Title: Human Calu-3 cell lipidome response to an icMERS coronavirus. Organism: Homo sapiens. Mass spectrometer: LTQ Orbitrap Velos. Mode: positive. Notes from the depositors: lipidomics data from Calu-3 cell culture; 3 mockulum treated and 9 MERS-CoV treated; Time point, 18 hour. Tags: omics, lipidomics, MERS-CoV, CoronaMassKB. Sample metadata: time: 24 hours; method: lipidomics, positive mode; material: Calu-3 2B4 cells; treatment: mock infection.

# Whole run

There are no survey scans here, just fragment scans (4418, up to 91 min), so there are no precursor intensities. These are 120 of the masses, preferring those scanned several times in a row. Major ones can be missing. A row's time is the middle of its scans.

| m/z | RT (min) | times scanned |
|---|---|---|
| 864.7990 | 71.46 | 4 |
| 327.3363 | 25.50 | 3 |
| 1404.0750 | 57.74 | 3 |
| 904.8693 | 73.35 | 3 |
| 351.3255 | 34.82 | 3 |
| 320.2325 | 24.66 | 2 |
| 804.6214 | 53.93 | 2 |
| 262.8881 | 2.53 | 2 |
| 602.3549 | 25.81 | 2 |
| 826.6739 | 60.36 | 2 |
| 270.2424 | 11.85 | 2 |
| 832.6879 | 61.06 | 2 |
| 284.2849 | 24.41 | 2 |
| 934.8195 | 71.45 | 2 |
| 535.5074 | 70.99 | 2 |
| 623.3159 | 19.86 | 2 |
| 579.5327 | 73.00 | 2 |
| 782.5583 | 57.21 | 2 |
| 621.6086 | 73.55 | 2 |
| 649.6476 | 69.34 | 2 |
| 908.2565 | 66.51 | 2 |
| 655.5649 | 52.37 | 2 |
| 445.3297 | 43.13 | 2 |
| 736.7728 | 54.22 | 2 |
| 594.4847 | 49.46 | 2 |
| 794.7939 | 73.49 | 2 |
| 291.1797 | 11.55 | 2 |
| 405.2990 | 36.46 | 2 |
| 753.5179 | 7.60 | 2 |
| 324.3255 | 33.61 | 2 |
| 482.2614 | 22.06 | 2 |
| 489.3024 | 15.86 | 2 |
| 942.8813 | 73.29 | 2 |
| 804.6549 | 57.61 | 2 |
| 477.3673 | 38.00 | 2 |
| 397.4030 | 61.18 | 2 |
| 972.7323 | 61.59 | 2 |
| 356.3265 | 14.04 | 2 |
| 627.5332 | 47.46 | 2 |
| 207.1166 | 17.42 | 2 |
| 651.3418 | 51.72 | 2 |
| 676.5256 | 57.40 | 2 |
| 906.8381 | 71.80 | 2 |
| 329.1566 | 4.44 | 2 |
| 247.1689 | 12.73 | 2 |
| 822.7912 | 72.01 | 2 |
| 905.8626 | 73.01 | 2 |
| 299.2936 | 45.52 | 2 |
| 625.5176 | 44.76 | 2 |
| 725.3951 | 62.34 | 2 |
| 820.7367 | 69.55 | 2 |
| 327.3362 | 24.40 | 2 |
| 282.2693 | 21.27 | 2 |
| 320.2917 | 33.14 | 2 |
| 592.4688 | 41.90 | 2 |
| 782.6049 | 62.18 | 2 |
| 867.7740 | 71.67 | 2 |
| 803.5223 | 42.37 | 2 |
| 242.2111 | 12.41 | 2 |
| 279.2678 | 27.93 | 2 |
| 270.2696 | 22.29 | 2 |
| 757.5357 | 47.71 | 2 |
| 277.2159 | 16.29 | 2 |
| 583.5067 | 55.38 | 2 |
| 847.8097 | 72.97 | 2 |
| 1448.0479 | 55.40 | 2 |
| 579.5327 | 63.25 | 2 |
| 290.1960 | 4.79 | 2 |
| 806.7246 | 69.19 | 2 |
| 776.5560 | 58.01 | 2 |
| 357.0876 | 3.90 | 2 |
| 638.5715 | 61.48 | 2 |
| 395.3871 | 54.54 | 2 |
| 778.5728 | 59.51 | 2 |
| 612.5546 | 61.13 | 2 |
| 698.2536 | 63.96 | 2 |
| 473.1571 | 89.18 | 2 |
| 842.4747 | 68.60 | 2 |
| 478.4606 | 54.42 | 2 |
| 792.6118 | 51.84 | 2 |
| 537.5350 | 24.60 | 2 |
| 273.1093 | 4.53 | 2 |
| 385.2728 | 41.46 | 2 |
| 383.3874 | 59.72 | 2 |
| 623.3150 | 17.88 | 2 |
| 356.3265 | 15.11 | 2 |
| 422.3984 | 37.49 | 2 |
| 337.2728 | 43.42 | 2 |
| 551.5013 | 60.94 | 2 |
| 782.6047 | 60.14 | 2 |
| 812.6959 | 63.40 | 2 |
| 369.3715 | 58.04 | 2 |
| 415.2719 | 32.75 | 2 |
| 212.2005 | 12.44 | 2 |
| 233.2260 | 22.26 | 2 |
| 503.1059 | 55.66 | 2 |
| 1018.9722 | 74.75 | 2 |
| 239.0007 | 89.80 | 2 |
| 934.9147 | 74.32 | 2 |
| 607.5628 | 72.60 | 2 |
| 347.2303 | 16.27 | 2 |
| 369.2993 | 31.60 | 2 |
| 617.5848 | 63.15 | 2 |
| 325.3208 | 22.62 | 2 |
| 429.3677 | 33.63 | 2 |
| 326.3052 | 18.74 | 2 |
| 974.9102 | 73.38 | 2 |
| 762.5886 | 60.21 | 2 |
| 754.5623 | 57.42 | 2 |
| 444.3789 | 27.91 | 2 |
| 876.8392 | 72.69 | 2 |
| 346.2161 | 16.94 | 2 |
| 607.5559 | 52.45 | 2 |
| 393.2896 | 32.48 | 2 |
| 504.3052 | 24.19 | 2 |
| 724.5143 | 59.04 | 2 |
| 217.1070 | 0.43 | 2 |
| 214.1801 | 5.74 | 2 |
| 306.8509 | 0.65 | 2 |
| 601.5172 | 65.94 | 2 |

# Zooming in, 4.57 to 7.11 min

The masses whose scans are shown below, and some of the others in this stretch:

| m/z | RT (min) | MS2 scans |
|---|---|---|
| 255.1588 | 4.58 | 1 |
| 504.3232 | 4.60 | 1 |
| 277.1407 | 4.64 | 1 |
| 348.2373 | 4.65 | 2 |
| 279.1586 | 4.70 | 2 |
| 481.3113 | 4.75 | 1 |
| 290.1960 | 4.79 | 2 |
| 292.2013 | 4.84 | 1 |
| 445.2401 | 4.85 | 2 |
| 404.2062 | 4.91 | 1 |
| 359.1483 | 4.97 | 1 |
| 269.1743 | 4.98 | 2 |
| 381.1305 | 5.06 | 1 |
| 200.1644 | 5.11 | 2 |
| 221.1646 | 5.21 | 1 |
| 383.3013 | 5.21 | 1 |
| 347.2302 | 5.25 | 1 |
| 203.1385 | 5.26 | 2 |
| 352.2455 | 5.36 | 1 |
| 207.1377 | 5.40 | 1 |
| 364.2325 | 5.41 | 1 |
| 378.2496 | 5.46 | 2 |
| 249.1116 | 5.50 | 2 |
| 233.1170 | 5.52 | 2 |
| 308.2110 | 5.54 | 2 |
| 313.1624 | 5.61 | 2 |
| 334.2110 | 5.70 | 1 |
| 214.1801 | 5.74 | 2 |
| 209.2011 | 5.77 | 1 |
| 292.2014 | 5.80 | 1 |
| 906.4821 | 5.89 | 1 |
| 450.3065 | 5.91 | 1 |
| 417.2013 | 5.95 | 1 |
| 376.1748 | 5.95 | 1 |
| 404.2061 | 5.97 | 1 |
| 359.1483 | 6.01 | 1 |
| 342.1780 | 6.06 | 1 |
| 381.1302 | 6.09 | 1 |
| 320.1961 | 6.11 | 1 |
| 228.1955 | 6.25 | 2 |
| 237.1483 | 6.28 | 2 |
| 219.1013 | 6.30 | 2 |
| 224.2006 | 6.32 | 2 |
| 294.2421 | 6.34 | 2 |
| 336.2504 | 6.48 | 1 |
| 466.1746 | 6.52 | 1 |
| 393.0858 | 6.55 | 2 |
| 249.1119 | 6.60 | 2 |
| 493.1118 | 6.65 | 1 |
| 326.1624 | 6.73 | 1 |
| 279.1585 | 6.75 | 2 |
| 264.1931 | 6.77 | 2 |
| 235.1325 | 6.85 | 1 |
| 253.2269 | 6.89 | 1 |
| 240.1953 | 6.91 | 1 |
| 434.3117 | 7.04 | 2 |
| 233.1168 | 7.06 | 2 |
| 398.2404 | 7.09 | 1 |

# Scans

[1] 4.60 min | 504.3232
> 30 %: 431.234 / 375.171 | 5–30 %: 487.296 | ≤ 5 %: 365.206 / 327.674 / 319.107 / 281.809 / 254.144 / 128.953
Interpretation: Best ion formula, uncertain: C29H47NO4P+.
Peak formulas, by exact mass:
375.171: C21H28O4P+
431.234: C25H36O4P+ (C4H11N lost)
487.296: C29H44O4P+ (NH3 lost)
Structure candidates for C29H43O4P [M+NH4]+, most likely first:
CC(C)(C)c1cc2c(c(C(C)(C)C)c1)OP(=O)(O)Oc1c(cc(C(C)(C)C)cc1C(C)(C)C)C2, p=47%
other, p=53%

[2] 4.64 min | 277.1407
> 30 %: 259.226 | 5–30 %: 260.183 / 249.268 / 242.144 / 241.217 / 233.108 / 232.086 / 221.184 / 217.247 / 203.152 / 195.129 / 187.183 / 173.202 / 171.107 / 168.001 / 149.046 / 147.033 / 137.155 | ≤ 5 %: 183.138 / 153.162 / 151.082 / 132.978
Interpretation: Best ion formula, uncertain: C14H22NaO4+. This scan alone may not settle the call. Some main peaks are unassigned, so the spectrum may be mixed.

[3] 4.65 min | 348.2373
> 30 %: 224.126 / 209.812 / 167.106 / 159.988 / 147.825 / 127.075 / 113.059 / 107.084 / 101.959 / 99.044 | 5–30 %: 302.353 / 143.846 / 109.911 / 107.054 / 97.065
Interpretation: Best ion formula, uncertain: C17H34NO6+.
Peak formulas, by exact mass:
97.065: C6H9O+
99.044: C5H7O2+
113.059: C6H9O2+
127.075: C7H11O2+
167.106: C10H15O2+

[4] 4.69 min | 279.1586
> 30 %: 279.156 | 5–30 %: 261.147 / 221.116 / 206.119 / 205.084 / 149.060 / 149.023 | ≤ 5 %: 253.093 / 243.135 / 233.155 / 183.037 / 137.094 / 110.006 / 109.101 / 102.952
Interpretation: [M+H]+ of C16H22O4; a weak lead is Dibutyl phthalate, CCCCOC(=O)c1ccccc1C(=O)OCCCC or something close to it.

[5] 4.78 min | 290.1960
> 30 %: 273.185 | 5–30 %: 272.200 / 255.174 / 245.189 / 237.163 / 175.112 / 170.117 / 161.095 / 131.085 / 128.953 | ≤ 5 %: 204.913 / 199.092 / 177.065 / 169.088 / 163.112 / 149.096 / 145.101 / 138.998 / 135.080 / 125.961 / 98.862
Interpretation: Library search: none. No formula scored well. Fragments with one fitting formula: 170.117 C9H16NO2+.

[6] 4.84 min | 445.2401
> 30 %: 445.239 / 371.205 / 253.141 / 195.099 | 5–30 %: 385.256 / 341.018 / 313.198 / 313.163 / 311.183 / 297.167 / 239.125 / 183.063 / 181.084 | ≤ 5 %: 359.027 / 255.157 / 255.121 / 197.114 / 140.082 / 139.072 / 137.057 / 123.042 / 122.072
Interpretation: Best ion formula, uncertain: C20H38NaO9+.
Peak formulas, by exact mass:
123.042: C5H8NaO2+
137.057: C6H10NaO2+
139.072: C6H12NaO2+
181.084: C8H14NaO3+
183.063: C7H12NaO4+
195.099: C9H16NaO3+
197.114: C9H18NaO3+
239.125: C11H20NaO4+
253.141: C12H22NaO4+
255.121: C11H20NaO5+
255.157: C12H24NaO4+
297.167: C14H26NaO5+
311.183: C15H28NaO5+
313.163: C14H26NaO6+
313.198: C15H30NaO5+
445.239: precursor

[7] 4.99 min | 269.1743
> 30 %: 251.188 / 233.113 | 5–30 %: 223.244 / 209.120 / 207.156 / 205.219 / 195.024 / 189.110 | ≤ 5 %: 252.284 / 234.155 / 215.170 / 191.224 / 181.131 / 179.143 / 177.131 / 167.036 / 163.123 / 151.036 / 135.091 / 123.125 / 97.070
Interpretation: Composition C15H25O4+; not identified further. This scan alone may not settle the call. Some main peaks are unassigned, so the spectrum may be mixed.

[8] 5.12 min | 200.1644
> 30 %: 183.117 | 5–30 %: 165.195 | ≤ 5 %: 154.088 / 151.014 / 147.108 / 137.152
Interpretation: Best ion formula, uncertain: C11H22NO2+. Some main peaks are unassigned, so the spectrum may be mixed.

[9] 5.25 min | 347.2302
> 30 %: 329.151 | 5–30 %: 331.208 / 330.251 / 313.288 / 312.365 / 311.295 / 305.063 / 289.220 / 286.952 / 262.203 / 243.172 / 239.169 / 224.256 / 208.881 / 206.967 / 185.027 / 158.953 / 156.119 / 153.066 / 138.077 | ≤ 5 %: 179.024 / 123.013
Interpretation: Best ion formula, uncertain: C18H32N2NaO3+. Another ion of the same compound would help confirm this. Some main peaks are unassigned, so the spectrum may be mixed.

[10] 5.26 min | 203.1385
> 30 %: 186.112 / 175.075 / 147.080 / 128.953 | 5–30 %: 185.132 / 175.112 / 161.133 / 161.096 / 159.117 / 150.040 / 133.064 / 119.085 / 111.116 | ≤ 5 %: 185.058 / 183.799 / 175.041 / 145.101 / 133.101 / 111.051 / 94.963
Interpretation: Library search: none. No formula scored well. Losses from the precursor: NH3 to 186.112. Fragments with one fitting formula: 111.116 C8H15+.

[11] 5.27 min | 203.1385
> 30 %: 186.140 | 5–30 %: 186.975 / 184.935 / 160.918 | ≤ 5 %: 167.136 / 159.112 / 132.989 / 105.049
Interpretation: Best ion formula, uncertain: C9H19N2O3+. This scan alone may not settle the call. Some main peaks are unassigned, so the spectrum may be mixed.

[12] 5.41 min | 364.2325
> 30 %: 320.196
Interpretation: Best ion formula, uncertain: C17H34NO7+. Another ion of the same compound would help confirm this. Some main peaks are unassigned, so the spectrum may be mixed.

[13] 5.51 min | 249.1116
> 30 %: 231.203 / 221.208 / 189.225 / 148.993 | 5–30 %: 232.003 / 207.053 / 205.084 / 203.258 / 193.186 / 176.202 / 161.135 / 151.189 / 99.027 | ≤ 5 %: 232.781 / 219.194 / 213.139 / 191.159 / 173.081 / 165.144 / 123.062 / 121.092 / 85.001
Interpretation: Composition C14H17O4+; not identified further. This scan alone may not settle the call. Some main peaks are unassigned, so the spectrum may be mixed.

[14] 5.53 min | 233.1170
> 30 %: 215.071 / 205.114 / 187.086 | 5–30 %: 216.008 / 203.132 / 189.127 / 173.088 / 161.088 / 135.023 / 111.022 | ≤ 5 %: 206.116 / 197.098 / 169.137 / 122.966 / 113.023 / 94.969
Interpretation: Composition C14H17O3+; not identified further. This scan alone may not settle the call. Some main peaks are unassigned, so the spectrum may be mixed.

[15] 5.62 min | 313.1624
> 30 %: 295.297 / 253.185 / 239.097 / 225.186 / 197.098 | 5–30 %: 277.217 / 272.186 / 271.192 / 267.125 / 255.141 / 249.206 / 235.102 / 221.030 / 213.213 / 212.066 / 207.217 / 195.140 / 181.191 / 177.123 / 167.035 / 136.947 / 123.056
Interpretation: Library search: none. No formula scored well. Fragments with one fitting formula: 123.056 C6H7N2O+.

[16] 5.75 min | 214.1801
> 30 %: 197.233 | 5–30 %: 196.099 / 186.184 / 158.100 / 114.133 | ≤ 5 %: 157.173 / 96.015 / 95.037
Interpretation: Composition C12H24NO2+; not identified further. This scan alone may not settle the call. Some main peaks are unassigned, so the spectrum may be mixed.

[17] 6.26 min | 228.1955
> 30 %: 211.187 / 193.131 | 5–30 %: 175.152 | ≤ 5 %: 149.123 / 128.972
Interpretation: Best ion formula, uncertain: C13H26NO2+. This scan alone may not settle the call. Some main peaks are unassigned, so the spectrum may be mixed.

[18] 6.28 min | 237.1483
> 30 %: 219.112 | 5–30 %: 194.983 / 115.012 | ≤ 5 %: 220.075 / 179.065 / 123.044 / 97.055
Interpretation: Composition C14H21O3+; not identified further. This scan alone may not settle the call. Some main peaks are unassigned, so the spectrum may be mixed.

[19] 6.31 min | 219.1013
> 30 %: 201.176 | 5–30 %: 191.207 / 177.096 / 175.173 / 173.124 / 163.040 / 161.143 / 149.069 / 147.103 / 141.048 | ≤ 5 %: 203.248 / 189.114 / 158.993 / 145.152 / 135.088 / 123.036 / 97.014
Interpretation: Composition C13H15O3+; not identified further. This scan alone may not settle the call. Some main peaks are unassigned, so the spectrum may be mixed.

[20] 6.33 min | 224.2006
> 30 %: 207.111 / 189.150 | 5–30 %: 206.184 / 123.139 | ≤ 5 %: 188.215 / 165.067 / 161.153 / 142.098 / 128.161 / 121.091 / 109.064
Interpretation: Composition C14H26NO+; not identified further. This scan alone may not settle the call. Some main peaks are unassigned, so the spectrum may be mixed.

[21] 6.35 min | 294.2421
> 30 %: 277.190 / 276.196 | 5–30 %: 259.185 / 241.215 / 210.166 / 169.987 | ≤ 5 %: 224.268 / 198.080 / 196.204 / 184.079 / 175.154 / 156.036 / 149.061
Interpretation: Best ion formula, uncertain: C18H32NO2+. This scan alone may not settle the call. Some main peaks are unassigned, so the spectrum may be mixed.

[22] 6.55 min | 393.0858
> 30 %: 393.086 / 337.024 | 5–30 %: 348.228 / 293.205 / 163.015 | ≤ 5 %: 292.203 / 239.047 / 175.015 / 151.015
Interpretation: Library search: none. Ranked ion formulas (unconfirmed): C15H23O8P2+ 0.18. Losses from the precursor: C4H8 to 337.024.

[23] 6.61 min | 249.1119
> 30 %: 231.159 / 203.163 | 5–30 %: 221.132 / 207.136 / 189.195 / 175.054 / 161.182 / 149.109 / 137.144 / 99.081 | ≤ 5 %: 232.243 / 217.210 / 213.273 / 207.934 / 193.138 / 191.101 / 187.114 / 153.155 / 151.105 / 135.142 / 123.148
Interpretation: Composition C14H17O4+; not identified further. This scan alone may not settle the call. Some main peaks are unassigned, so the spectrum may be mixed.

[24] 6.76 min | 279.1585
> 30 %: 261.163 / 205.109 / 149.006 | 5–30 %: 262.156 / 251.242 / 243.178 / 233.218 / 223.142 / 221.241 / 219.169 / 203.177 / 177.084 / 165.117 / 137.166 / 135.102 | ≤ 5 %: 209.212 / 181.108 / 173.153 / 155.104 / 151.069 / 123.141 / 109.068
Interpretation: Best ion formula, uncertain: C16H23O4+. Some main peaks are unassigned, so the spectrum may be mixed.

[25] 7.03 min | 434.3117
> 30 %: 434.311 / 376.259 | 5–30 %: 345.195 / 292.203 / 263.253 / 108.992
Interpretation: Ion C23H40N5O3+, likely [M+H]+ of C23H39N5O3; structure open.
Peak formulas, by exact mass:
376.259: C21H34N3O3+ (C2H6N2 lost)
434.311: precursor

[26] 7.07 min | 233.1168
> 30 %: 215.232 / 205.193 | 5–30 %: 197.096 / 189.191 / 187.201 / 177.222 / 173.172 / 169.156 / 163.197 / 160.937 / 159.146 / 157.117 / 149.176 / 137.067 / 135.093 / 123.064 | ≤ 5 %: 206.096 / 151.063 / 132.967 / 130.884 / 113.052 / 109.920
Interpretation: Composition C14H17O3+; not identified further. This scan alone may not settle the call. Some main peaks are unassigned, so the spectrum may be mixed.

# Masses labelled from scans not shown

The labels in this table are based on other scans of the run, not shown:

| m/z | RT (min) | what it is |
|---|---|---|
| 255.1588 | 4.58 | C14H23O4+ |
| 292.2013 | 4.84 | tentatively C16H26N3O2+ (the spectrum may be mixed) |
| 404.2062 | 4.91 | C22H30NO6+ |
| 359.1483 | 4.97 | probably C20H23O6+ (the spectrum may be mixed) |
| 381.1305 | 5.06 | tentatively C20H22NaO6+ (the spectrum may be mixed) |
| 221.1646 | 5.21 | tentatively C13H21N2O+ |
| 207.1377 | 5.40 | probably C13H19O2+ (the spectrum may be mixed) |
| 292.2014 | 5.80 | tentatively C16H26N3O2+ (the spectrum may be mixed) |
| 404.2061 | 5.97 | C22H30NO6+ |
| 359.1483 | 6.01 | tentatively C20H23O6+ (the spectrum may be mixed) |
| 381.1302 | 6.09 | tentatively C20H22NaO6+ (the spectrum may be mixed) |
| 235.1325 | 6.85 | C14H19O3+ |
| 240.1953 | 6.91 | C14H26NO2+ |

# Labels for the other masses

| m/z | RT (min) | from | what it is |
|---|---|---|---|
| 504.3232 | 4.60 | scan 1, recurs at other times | tentatively C29H47NO4P+ (perhaps background, or a peak's tail) |
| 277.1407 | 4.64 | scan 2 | tentatively C14H22NaO4+ (the spectrum may be mixed) |
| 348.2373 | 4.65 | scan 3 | tentatively C17H34NO6+ |
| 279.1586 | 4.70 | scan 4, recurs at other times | tentatively Dibutyl phthalate or an isomer, C16H22O4 [M+H]+, usually a lab contaminant (perhaps background, or a peak's tail) |
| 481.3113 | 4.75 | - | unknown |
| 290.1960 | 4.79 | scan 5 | unknown |
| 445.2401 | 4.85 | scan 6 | tentatively C20H38NaO9+ |
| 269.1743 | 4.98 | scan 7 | probably C15H25O4+ (the spectrum may be mixed) |
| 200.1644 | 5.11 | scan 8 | tentatively C11H22NO2+ (the spectrum may be mixed) |
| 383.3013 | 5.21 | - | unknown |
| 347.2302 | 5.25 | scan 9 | tentatively C18H32N2NaO3+ (the spectrum may be mixed) |
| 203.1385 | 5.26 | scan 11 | tentatively C9H19N2O3+ (the spectrum may be mixed) |
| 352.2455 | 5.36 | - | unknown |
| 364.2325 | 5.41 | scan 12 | tentatively C17H34NO7+ (the spectrum may be mixed) |
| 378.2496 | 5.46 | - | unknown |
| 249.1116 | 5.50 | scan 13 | probably C14H17O4+ (the spectrum may be mixed) |
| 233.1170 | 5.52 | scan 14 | probably C14H17O3+ (the spectrum may be mixed) |
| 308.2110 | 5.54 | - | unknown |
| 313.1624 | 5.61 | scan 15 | unknown |
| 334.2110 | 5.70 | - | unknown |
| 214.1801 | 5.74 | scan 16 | probably C12H24NO2+ (the spectrum may be mixed) |
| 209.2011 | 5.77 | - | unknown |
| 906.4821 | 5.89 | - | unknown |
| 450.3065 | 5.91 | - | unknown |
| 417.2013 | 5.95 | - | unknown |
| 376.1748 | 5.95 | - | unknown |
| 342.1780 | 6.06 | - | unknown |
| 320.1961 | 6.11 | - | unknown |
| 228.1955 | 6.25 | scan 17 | tentatively C13H26NO2+ (the spectrum may be mixed) |
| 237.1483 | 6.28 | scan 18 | probably C14H21O3+ (the spectrum may be mixed) |
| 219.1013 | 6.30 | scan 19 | probably C13H15O3+ (the spectrum may be mixed) |
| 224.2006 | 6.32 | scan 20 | probably C14H26NO+ (the spectrum may be mixed) |
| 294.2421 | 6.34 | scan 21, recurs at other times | tentatively C18H32NO2+ (the spectrum may be mixed) (perhaps background, or a peak's tail) |
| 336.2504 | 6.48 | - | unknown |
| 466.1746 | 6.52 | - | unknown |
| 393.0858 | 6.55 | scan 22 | unknown |
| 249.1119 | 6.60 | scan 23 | probably C14H17O4+ (the spectrum may be mixed) |
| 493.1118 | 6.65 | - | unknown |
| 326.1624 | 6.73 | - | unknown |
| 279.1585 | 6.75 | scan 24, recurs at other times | tentatively C16H23O4+ (the spectrum may be mixed) (perhaps background, or a peak's tail) |
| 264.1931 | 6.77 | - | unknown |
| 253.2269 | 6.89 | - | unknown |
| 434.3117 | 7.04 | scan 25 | probably C23H39N5O3 [M+H]+ |
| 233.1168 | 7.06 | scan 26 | probably C14H17O3+ (the spectrum may be mixed) |
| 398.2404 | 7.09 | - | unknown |